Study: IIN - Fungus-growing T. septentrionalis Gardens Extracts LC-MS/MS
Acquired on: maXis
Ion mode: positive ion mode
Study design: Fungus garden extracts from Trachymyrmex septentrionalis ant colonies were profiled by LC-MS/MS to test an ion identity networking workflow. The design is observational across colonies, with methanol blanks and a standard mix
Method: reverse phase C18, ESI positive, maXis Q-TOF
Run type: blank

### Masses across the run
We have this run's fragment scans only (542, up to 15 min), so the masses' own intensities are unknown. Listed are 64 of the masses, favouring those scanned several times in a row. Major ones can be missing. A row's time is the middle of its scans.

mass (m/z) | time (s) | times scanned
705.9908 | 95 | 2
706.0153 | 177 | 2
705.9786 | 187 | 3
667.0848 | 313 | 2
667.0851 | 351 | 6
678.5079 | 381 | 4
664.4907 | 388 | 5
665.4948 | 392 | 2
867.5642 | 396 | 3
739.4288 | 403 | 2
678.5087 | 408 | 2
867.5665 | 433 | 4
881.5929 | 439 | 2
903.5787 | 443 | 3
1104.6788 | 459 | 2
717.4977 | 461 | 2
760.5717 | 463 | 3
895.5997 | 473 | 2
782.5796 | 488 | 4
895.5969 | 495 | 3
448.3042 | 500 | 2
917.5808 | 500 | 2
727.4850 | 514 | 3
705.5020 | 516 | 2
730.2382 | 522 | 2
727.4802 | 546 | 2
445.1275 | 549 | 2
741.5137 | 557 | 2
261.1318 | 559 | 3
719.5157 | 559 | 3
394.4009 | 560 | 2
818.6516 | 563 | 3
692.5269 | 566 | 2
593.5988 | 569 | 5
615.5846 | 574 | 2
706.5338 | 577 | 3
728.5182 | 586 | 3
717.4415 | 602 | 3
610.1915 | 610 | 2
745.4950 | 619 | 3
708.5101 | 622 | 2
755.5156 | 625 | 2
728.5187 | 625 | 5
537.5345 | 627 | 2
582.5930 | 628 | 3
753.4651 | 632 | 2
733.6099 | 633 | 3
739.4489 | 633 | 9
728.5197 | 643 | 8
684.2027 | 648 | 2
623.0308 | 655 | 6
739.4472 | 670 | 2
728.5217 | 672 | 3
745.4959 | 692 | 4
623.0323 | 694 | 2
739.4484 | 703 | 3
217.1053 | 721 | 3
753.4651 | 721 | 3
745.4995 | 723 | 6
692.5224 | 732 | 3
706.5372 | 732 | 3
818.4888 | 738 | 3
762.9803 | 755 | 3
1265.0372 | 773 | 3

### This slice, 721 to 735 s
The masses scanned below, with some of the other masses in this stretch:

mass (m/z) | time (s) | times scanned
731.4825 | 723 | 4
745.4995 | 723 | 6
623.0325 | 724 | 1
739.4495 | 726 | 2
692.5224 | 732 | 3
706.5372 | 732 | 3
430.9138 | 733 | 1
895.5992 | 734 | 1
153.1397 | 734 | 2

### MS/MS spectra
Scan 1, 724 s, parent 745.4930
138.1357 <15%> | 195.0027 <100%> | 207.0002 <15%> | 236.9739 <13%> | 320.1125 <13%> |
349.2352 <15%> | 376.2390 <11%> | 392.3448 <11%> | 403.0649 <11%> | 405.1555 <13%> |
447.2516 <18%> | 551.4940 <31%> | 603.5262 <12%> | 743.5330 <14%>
Tentative composition C38H75NaO10P+.
Fragment ions:
- 195.0027 C3H9NaO6P+

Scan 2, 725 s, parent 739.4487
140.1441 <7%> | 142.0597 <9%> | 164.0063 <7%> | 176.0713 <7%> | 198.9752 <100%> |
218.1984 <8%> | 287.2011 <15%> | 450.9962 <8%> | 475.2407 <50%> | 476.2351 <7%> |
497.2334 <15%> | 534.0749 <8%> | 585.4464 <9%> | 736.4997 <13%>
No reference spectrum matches. No confident formula. By mass alone: 142.0597 C5H8N3O2+, 140.1441 C9H18N+.

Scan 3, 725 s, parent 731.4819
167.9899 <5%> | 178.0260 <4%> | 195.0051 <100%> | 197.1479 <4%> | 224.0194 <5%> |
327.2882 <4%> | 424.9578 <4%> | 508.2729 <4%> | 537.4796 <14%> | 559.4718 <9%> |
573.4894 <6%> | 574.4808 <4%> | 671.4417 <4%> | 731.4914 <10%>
Likely formula C37H73O10P ([M+Na]+, ion C37H73NaO10P+). Likely class: Glycerophospholipids.
Fragment ions:
- 573.4894 C35H66NaO4+ loss of C2H7O6P
- 731.4914 C37H73NaO10P+ precursor

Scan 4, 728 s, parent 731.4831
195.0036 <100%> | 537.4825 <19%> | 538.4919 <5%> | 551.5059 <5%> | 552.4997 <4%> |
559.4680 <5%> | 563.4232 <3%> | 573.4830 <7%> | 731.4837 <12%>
Likely formula C37H73O10P ([M+Na]+, ion C37H73NaO10P+).
Fragment ions:
- 551.5059 C35H67O4+ loss of C2H6NaO6P
- 573.4830 C35H66NaO4+ loss of C2H7O6P
- 731.4837 C37H73NaO10P+ precursor

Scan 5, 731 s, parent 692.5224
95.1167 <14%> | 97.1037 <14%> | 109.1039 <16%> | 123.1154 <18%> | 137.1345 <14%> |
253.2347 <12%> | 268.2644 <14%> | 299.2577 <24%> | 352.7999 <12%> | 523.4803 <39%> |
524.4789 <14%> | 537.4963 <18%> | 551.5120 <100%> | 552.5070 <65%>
Composition C37H75NO8P+; not identified further.

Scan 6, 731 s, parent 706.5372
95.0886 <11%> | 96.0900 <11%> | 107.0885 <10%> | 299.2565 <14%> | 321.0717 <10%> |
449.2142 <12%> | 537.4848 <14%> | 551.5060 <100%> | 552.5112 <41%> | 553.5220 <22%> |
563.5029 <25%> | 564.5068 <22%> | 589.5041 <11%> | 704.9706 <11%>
Composition C38H77NO8P+; not identified further. Likely class: Glycerophospholipids.
Fragment ions:
- 299.2565 C18H35O3+
- 537.4848 C34H65O4+ loss of C4H12NO4P
- 551.5060 C35H67O4+ loss of C3H10NO4P
- 553.5220 C35H69O4+ loss of C3H8NO4P
- 563.5029 C36H67O4+
- 564.5068 C32H71NO4P+ loss of C6H6O4

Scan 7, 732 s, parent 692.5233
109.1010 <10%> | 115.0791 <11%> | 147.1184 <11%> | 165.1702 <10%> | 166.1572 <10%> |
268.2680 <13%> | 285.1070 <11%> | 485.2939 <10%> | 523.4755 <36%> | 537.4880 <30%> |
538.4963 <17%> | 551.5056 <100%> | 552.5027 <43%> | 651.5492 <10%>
PE 32:0, C37H74NO8P, [M+H]+; phosphatidylethanolamine by its class-specific fragments. Only the total of carbons and double bonds is known.
Fragment ions:
- 109.1010 C8H13+
- 537.4880 C34H65O4+ loss of C3H10NO4P
- 551.5056 C35H67O4+ loss of C2H8NO4P

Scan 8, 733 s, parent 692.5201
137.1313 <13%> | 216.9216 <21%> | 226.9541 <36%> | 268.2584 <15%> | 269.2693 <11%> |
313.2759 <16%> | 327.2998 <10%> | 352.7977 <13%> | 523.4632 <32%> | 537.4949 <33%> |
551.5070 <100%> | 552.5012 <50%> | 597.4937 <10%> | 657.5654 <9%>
Level 3: PE 32:0 | C37H74NO8P | [M+H]+.
Fragment ions:
- 137.1313 C10H17+
- 551.5070 C35H67O4+ loss of C2H8NO4P
- 552.5012 C34H66NO4+ loss of C3H9O4P

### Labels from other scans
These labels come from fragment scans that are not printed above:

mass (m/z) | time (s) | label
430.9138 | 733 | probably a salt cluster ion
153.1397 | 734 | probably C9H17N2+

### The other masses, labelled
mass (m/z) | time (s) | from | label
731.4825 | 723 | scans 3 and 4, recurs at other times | probably C37H73O10P [M+Na]+ (perhaps background, or a peak's tail)
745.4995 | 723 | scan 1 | tentatively C38H75NaO10P+
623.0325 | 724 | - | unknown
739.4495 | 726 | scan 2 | unknown
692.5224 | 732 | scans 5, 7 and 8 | PE 32:0, C37H74NO8P [M+H]+
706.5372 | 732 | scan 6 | C38H77NO8P+
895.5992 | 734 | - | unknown